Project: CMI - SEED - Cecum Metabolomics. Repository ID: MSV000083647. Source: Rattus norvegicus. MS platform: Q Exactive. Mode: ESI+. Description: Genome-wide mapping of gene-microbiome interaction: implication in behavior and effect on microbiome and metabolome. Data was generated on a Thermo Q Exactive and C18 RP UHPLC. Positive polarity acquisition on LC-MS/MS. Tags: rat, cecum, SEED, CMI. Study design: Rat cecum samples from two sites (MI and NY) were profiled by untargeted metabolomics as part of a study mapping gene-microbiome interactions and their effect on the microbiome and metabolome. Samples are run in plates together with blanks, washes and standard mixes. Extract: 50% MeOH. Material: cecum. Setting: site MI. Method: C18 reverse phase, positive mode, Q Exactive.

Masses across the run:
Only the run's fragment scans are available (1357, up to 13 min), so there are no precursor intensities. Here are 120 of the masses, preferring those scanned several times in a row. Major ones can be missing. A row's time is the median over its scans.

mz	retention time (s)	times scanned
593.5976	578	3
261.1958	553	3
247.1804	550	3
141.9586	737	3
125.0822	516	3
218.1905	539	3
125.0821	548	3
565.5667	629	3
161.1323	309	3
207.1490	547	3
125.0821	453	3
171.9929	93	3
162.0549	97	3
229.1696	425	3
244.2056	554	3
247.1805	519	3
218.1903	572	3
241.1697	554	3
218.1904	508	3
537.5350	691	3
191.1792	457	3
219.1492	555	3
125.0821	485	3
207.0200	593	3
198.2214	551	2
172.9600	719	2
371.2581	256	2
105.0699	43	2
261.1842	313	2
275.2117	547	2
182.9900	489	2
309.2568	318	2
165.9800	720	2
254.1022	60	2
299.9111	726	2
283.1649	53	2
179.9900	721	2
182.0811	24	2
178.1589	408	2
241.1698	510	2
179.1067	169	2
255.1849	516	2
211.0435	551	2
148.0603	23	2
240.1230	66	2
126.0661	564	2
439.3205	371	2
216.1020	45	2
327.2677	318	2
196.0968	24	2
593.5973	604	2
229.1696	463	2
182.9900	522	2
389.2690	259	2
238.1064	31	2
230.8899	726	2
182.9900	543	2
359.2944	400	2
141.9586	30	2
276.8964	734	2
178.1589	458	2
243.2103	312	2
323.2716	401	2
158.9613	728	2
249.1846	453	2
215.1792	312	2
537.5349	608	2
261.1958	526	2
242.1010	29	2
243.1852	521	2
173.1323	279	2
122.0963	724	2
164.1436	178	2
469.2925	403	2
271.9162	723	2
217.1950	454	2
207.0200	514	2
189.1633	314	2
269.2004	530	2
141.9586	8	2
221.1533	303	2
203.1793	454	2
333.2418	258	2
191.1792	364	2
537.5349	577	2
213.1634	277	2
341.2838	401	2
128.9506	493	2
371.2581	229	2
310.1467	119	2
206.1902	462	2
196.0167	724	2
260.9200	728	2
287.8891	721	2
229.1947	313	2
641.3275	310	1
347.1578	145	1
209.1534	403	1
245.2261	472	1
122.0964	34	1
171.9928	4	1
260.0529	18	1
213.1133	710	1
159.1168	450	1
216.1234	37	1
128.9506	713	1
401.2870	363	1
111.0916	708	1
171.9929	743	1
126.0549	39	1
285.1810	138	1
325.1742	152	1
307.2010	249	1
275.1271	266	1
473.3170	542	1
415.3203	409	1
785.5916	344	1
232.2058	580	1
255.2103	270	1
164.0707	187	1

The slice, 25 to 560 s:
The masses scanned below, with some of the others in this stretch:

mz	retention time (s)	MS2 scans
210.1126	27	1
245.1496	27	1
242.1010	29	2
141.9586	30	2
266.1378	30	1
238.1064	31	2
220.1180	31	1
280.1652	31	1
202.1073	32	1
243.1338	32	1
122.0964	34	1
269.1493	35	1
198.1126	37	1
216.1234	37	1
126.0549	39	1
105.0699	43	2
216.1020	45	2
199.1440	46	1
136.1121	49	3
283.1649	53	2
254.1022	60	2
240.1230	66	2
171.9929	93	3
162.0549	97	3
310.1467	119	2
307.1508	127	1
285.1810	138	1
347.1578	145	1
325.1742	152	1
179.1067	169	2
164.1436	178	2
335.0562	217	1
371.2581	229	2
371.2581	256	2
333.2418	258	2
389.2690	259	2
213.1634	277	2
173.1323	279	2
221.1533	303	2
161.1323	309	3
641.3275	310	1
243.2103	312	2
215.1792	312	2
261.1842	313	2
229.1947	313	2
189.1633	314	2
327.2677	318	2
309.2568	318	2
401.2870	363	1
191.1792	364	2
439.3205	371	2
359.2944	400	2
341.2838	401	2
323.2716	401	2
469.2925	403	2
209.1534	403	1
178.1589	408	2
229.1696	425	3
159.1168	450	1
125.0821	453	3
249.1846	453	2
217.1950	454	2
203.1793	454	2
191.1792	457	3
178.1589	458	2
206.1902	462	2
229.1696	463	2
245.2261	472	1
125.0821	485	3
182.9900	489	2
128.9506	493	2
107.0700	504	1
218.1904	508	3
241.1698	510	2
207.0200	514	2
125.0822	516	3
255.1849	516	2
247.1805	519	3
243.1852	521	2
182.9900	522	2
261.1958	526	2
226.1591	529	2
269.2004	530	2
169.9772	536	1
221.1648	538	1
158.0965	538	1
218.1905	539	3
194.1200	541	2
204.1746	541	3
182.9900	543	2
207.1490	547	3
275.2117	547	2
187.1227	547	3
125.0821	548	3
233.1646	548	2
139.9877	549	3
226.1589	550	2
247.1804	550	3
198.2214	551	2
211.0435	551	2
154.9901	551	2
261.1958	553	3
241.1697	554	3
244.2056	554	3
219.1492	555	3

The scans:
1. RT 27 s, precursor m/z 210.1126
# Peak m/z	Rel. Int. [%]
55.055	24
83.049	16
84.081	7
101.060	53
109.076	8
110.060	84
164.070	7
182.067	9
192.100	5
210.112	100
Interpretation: Ion formula C11H16NO3+; adduct and structure open.
Candidates for C11H15NO3 [M+H]+, with the chance of each:
5-(4-methyl-2-oxo-1-pyridinyl)pentanoic acid, Cc1ccn(CCCCC(=O)O)c(=O)c1 (6%)
5-(3-methyl-2-oxo-1-pyridinyl)pentanoic acid, Cc1cccn(CCCCC(=O)O)c1=O (4%)
not listed (90%)
Peak assignments:
210.112 C11H16NO3+ (precursor)
164.070 C9H10NO2+ (loss of C2H6O)
110.060 C6H8NO+
101.060 C5H9O2+
84.081 C5H10N+
83.049 C5H7O+
55.055 C4H7+

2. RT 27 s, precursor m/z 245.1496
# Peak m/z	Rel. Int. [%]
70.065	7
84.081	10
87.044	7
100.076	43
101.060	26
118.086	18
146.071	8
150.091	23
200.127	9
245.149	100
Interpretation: Ion formula C11H21N2O4+; adduct and structure open.
Peak assignments:
245.149 C11H21N2O4+ (precursor)
200.127 C10H18NO3+ (loss of CH3NO)
150.091 C9H12NO+
118.086 C5H12NO2+
101.060 C5H9O2+
100.076 C5H10NO+
87.044 C4H7O2+
84.081 C5H10N+
70.065 C4H8N+

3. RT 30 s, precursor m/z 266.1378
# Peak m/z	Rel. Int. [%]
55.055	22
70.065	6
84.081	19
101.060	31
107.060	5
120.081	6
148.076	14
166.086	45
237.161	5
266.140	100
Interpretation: Ion formula C14H20NO4+; adduct and structure open.
Peak assignments:
266.140 C14H20NO4+ (precursor)
166.086 C9H12NO2+
148.076 C9H10NO+
120.081 C8H10N+
101.060 C5H9O2+
84.081 C5H10N+
70.065 C4H8N+
55.055 C4H7+

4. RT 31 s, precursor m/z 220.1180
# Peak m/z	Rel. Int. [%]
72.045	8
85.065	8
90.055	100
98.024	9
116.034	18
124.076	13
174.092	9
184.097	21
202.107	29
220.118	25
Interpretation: pantothenic acid, C9H17NO5, [M+H]+, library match (level 2). SMILES CC(C)(CO)C(O)C(=O)NCCC(=O)O No standard was run, so an isomer is possible.
Peak assignments:
220.118 C9H18NO5+ (precursor)
202.107 C9H16NO4+ (loss of H2O)
184.097 C9H14NO3+ (loss of 2 H2O)
124.076 C7H10NO+
116.034 C4H6NO3+ from *C(=O)NCCC(=O)O
98.024 C4H4NO2+
90.055 C3H8NO2+
85.065 C5H9O+
72.045 C3H6NO+

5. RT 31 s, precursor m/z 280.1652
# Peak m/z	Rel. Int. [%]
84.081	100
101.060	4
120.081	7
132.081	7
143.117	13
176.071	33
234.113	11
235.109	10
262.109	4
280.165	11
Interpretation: Ion formula C14H22N3O3+; adduct and structure open.
Peak assignments:
280.165 C14H22N3O3+ (precursor)
176.071 C10H10NO2+
143.117 C7H15N2O+
132.081 C9H10N+
120.081 C8H10N+
84.081 C5H10N+

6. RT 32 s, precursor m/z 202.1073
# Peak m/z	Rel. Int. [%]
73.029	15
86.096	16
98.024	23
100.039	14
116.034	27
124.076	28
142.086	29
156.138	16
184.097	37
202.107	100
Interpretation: Elutes with scan 4, and together they fit one molecule, C9H17NO5, as [M+H]+ there and [M+H-H2O]+ here. The ion is then C9H16NO4+.
Peak assignments:
202.107 C9H16NO4+ (precursor)
184.097 C9H14NO3+ (loss of H2O)
142.086 C7H12NO2+ (loss of C2H4O2)
124.076 C7H10NO+ (loss of C2H6O3)
116.034 C4H6NO3+ (loss of C5H10O)
100.039 C4H6NO2+
98.024 C4H4NO2+
86.096 C5H12N+
73.029 C3H5O2+

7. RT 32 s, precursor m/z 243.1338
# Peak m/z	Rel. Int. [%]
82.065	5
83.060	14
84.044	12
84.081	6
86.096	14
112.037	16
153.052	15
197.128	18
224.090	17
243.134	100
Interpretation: Ion formula C11H19N2O4+; adduct and structure open.
Peak assignments:
243.134 C11H19N2O4+ (precursor)
197.128 C10H17N2O2+ (loss of CH2O2)
86.096 C5H12N+
84.081 C5H10N+
84.044 C4H6NO+
83.060 C4H7N2+
82.065 C5H8N+

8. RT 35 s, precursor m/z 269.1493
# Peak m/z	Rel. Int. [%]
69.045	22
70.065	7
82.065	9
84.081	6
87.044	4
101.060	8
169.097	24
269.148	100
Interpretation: Tentative composition C13H21N2O4+. This ion alone may not settle the call.
Peak assignments:
269.148 C13H21N2O4+ (precursor)
169.097 C8H13N2O2+
101.060 C5H9O2+
87.044 C4H7O2+
84.081 C5H10N+
82.065 C5H8N+
70.065 C4H8N+
69.045 C3H5N2+

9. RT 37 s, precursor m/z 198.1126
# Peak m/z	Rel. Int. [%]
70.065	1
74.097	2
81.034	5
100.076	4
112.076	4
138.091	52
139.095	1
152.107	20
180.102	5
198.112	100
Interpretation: Ion formula C10H16NO3+; adduct and structure open.
Peak assignments:
198.112 C10H16NO3+ (precursor)
180.102 C10H14NO2+ (loss of H2O)
152.107 C9H14NO+ (loss of CH2O2)
138.091 C8H12NO+ (loss of C2H4O2)
112.076 C6H10NO+ (loss of C4H6O2)
100.076 C5H10NO+ (loss of C5H6O2)
81.034 C5H5O+

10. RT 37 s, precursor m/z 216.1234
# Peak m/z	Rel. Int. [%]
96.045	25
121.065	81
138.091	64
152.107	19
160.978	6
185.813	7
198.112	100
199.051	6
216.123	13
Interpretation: Likely formula C10H17NO4 ([M+H]+, ion C10H18NO4+).
Peak assignments:
216.123 C10H18NO4+ (precursor)
198.112 C10H16NO3+ (loss of H2O)
152.107 C9H14NO+ (loss of CH2O2 + H2O)
138.091 C8H12NO+ (loss of C2H6O3)
121.065 C8H9O+
96.045 C5H6NO+

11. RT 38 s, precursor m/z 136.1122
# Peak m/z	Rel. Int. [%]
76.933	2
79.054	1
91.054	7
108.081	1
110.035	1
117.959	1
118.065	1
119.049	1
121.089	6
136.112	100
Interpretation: Ion formula C9H14N+; adduct and structure open.
Peak assignments:
136.112 C9H14N+ (precursor)
121.089 C8H11N+•
108.081 C7H10N+ (loss of C2H4)
91.054 C7H7+ (loss of C2H7N)
79.054 C6H7+ (loss of C3H7N)

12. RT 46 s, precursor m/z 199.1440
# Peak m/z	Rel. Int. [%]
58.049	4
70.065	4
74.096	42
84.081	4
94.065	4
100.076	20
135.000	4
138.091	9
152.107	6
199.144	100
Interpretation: Ion formula C10H19N2O2+; adduct and structure open.
Candidates for C10H15NO2 [M+NH4]+, with the chance of each:
Etilefrine, CCNCC(O)c1cccc(O)c1 (23%)
not listed (77%)
Peak assignments:
199.144 C10H19N2O2+ (precursor)
152.107 C9H14NO+ (loss of CH5NO)
138.091 C8H12NO+ (loss of C2H7NO)
100.076 C5H10NO+ (loss of C5H9NO)
94.065 C6H8N+
84.081 C5H10N+
74.096 C4H12N+
70.065 C4H8N+

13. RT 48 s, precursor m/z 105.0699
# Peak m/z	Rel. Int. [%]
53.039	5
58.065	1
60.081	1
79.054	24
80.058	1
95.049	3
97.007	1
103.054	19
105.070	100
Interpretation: Ion formula C8H9+; adduct and structure open.
Peak assignments:
105.070 C8H9+ (precursor)
79.054 C6H7+ (loss of C2H2)
53.039 C4H5+ (loss of C4H4)

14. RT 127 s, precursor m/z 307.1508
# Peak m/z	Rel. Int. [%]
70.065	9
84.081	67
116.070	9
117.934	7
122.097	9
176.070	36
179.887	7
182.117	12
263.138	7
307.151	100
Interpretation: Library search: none. No formula scored well. Low-mass fragments fit 116.070 C5H10NO2+, 84.081 C5H10N+, 70.065 C4H8N+. Often a marker: 84.081 (lysine or pipecolate immonium); isomers are possible.

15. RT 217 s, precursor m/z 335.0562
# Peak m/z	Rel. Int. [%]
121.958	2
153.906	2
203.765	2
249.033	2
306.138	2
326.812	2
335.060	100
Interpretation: Reads as inorganic or metal-containing ion.

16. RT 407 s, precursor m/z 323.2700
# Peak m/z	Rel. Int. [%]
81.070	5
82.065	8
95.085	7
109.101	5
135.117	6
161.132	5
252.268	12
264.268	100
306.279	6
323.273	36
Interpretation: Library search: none. Candidate ion formulas, none certain: C19H35N2O2+, score 0.23. Low-mass fragments fit 135.117 C10H15+, 95.085 C7H11+, 82.065 C5H8N+.

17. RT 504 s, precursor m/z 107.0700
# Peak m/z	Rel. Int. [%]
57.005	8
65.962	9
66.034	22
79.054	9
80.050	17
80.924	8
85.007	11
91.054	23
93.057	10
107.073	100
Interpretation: Tentative composition C4H11O3+. The call may need more than this one scan.

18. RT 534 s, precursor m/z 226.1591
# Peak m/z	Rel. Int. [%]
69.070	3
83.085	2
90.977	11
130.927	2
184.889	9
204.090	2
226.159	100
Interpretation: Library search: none. No formula scored well. Low-mass fragments fit 69.070 C5H9+.

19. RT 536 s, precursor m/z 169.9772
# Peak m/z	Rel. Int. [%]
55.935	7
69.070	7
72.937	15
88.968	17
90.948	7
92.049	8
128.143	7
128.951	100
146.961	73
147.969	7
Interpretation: Reads as inorganic or metal-containing ion.

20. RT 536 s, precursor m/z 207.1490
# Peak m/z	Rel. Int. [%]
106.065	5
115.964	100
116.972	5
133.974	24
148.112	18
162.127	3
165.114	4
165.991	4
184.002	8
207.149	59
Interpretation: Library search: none. No formula scored well. Low-mass fragments fit 148.112 C10H14N+, 106.065 C7H8N+.

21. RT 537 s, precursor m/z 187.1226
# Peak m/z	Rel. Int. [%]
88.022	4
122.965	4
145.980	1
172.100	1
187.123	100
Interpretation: Tentative composition C12H15N2+. This ion alone may not settle the call.

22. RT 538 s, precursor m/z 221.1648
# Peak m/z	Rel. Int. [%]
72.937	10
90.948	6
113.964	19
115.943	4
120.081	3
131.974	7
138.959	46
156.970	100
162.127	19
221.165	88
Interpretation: Reads as inorganic or metal-containing ion.

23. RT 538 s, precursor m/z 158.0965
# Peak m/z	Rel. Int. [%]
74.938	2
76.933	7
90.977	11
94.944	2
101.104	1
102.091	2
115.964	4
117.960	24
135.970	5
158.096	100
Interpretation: Reads as inorganic or metal-containing ion.

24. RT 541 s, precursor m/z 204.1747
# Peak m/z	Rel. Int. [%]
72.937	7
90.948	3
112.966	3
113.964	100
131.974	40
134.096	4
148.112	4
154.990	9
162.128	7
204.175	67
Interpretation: Tentative composition C14H22N+. The call may need more than this one scan. Some main peaks are unassigned, so the spectrum may be mixed.

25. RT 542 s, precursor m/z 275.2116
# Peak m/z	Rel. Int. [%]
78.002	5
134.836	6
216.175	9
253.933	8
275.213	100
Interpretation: Likely formula C17H26N2O ([M+H]+, ion C17H27N2O+).

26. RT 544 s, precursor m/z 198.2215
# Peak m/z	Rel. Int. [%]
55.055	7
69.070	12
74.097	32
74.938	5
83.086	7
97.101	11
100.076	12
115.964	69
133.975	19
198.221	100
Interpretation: Likely formula C13H27N ([M+H]+, ion C13H28N+).

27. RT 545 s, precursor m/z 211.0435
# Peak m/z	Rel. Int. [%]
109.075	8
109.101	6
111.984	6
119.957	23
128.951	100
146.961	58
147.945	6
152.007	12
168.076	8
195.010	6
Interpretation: Reads as inorganic or metal-containing ion.

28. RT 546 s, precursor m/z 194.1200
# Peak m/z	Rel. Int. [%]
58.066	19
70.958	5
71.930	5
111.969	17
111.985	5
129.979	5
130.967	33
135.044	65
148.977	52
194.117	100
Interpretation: Likely formula C11H15NO2 ([M+H]+, ion C11H16NO2+).

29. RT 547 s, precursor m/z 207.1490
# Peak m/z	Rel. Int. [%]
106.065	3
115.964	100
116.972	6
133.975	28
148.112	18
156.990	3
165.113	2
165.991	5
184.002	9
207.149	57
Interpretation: Tentative composition C12H19N2O+. This ion alone may not settle the call.

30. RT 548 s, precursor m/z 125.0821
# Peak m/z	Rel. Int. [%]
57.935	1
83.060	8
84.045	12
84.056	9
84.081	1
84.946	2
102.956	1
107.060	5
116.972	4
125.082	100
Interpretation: Tentative composition C5H9N4+.

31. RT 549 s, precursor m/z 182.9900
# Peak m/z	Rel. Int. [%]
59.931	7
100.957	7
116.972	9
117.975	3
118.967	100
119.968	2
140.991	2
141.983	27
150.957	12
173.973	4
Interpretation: Reads as inorganic or metal-containing ion.

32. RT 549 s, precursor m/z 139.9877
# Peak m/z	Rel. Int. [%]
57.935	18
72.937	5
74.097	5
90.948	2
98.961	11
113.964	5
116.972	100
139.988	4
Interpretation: Probably not a sample metabolite as such: nickel adduct ion, NiC4H6N2+.

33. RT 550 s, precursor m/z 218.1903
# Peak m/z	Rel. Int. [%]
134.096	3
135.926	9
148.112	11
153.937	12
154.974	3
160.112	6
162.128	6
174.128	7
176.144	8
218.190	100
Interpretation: Tentative composition C15H24N+.
Candidates for C15H23N [M+H]+, with the chance of each:
3,5,5,8,8-pentamethyl-6,7-dihydronaphthalen-2-amine, Cc1cc2c(cc1N)C(C)(C)CCC2(C)C (21%)
Myrmicarin 217, CCCc1c(CC)c2n3c1CCC3CCC2 (15%)
not listed (64%)
Peak assignments:
218.190 C15H24N+ (precursor)
176.144 C12H18N+ (loss of C3H6)
174.128 C12H16N+ (loss of C3H8)
162.128 C11H16N+ (loss of C4H8)
160.112 C11H14N+ (loss of C4H10)
148.112 C10H14N+ (loss of C5H10)
134.096 C9H12N+ (loss of C6H12)

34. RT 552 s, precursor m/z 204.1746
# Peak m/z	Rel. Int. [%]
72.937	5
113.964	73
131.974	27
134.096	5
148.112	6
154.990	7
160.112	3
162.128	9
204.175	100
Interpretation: Tentative composition C14H22N+. The call may need more than this one scan. Some main peaks are unassigned, so the spectrum may be mixed.

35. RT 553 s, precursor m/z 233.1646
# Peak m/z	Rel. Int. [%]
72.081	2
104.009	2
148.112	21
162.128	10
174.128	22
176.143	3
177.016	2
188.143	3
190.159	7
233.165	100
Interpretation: Likely formula C14H20N2O ([M+H]+, ion C14H21N2O+).
Peak assignments:
233.165 C14H21N2O+ (precursor)
190.159 C13H20N+ (loss of HNCO)
188.143 C13H18N+ (loss of CH3NO)
176.143 C12H18N+ (loss of C2H3NO)
174.128 C12H16N+ (loss of C2H5NO)
162.128 C11H16N+ (loss of C3H5NO)
148.112 C10H14N+ (loss of C4H7NO)
72.081 C4H10N+

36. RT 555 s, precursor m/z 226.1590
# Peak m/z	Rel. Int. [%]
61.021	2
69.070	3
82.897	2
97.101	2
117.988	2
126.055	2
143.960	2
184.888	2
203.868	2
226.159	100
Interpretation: Ion formula C16H20N+; adduct and structure open. A better scan would help confirm this.

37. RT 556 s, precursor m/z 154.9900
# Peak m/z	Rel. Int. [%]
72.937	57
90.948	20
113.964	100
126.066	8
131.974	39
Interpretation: Reads as inorganic or metal-containing ion.

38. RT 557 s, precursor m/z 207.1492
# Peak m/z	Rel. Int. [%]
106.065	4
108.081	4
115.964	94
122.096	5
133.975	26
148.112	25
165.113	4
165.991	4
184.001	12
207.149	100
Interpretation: Tentative composition C12H19N2O+. This ion alone may not settle the call.

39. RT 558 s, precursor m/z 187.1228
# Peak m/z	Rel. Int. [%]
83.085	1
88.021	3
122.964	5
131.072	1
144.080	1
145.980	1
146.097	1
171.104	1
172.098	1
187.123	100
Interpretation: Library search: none. No formula scored well. Low-mass fragments fit 146.097 C10H12N+, 83.085 C6H11+.

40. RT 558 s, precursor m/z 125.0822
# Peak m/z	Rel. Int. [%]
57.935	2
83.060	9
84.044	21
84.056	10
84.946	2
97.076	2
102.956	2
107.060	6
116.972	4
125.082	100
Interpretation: Tentative composition C5H9N4+.

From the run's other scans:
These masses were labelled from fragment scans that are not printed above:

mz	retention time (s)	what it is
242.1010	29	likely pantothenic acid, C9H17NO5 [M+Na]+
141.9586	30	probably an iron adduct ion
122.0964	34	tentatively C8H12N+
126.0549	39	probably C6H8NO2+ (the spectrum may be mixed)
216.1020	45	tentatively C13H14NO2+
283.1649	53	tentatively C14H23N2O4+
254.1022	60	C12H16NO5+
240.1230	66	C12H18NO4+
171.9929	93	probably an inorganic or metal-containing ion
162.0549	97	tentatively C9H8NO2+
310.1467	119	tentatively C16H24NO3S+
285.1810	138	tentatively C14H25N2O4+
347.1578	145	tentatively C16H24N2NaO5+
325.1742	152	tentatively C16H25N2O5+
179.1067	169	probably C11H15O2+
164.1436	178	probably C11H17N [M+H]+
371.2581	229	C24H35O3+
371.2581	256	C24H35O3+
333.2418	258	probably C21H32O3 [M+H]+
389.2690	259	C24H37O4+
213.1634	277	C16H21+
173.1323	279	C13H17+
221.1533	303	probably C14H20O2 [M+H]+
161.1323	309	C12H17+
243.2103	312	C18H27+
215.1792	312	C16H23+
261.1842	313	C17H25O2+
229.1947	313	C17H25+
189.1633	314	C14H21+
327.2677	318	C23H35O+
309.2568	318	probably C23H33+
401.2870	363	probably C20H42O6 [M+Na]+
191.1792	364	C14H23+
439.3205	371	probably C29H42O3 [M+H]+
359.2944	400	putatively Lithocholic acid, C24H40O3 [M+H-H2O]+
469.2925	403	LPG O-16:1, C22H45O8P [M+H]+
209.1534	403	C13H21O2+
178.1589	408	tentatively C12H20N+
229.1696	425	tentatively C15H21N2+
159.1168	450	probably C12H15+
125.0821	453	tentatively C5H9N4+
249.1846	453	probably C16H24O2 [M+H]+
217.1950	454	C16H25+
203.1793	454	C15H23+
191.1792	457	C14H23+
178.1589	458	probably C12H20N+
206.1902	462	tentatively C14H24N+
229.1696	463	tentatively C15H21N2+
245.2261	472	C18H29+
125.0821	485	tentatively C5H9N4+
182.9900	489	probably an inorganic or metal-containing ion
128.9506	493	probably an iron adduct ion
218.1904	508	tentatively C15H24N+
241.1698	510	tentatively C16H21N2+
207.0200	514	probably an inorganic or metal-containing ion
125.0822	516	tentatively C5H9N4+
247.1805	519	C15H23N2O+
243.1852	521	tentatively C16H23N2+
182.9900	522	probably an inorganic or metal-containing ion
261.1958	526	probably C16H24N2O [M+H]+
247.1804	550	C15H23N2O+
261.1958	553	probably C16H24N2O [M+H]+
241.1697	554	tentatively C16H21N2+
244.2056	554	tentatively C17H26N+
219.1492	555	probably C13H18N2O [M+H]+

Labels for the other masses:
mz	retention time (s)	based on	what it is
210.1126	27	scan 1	C11H16NO3+
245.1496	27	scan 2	C11H21N2O4+
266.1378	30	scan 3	C14H20NO4+
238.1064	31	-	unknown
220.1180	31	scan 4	putatively pantothenic acid, C9H17NO5 [M+H]+
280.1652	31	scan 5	C14H22N3O3+
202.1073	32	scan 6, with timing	probably [M+H-H2O]+ of the molecule that gives 220.1180 (putatively pantothenic acid)
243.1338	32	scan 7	C11H19N2O4+
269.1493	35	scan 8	tentatively C13H21N2O4+
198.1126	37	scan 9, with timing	probably [M+H-H2O]+ of the molecule that gives 216.1234 (C10H17NO4)
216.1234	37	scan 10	probably C10H17NO4 [M+H]+
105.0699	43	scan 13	C8H9+
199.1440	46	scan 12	C10H19N2O2+
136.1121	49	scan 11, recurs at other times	C9H14N+ (perhaps background, or a peak's tail)
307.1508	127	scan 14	unknown
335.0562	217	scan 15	probably an inorganic or metal-containing ion
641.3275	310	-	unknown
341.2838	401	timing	probably [M+H-2H2O]+ of the molecule that gives 359.2944 (putatively Lithocholic acid)
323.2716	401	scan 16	unknown
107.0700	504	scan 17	tentatively C4H11O3+
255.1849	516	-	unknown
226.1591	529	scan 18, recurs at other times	unknown (perhaps background, or a peak's tail)
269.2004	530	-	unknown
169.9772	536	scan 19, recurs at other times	probably an inorganic or metal-containing ion (perhaps background, or a peak's tail)
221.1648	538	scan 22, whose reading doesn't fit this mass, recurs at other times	unknown (perhaps background, or a peak's tail)
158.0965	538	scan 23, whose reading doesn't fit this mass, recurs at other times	unknown (perhaps background, or a peak's tail)
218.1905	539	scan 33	tentatively C15H24N+
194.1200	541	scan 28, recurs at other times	probably C11H15NO2 [M+H]+ (perhaps background, or a peak's tail)
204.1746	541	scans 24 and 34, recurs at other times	tentatively C14H22N+ (the spectrum may be mixed) (perhaps background, or a peak's tail)
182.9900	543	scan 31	probably an inorganic or metal-containing ion
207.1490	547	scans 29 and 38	tentatively C12H19N2O+
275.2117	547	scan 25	probably C17H26N2O [M+H]+
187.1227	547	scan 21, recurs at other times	tentatively C12H15N2+ (perhaps background, or a peak's tail)
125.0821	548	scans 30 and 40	tentatively C5H9N4+
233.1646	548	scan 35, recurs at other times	probably C14H20N2O [M+H]+ (perhaps background, or a peak's tail)
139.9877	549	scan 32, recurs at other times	probably a nickel adduct ion (perhaps background, or a peak's tail)
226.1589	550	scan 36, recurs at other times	probably C16H20N+ (perhaps background, or a peak's tail)
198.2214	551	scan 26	probably C13H27N [M+H]+
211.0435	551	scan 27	probably an inorganic or metal-containing ion
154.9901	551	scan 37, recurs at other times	probably an inorganic or metal-containing ion (perhaps background, or a peak's tail)

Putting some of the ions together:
- At 31 s, 2 masses probably come from one molecule, putatively pantothenic acid (C9H17NO5): 220.1180 [M+H]+ and 202.1073 [M+H-H2O]+.
- At 37 s, 2 masses probably come from one molecule, C10H17NO4: 216.1234 [M+H]+ and 198.1126 [M+H-H2O]+.
- At 400 s, 2 masses probably come from one molecule, putatively Lithocholic acid (C24H40O3): 359.2944 [M+H-H2O]+ and 341.2838 [M+H-2H2O]+.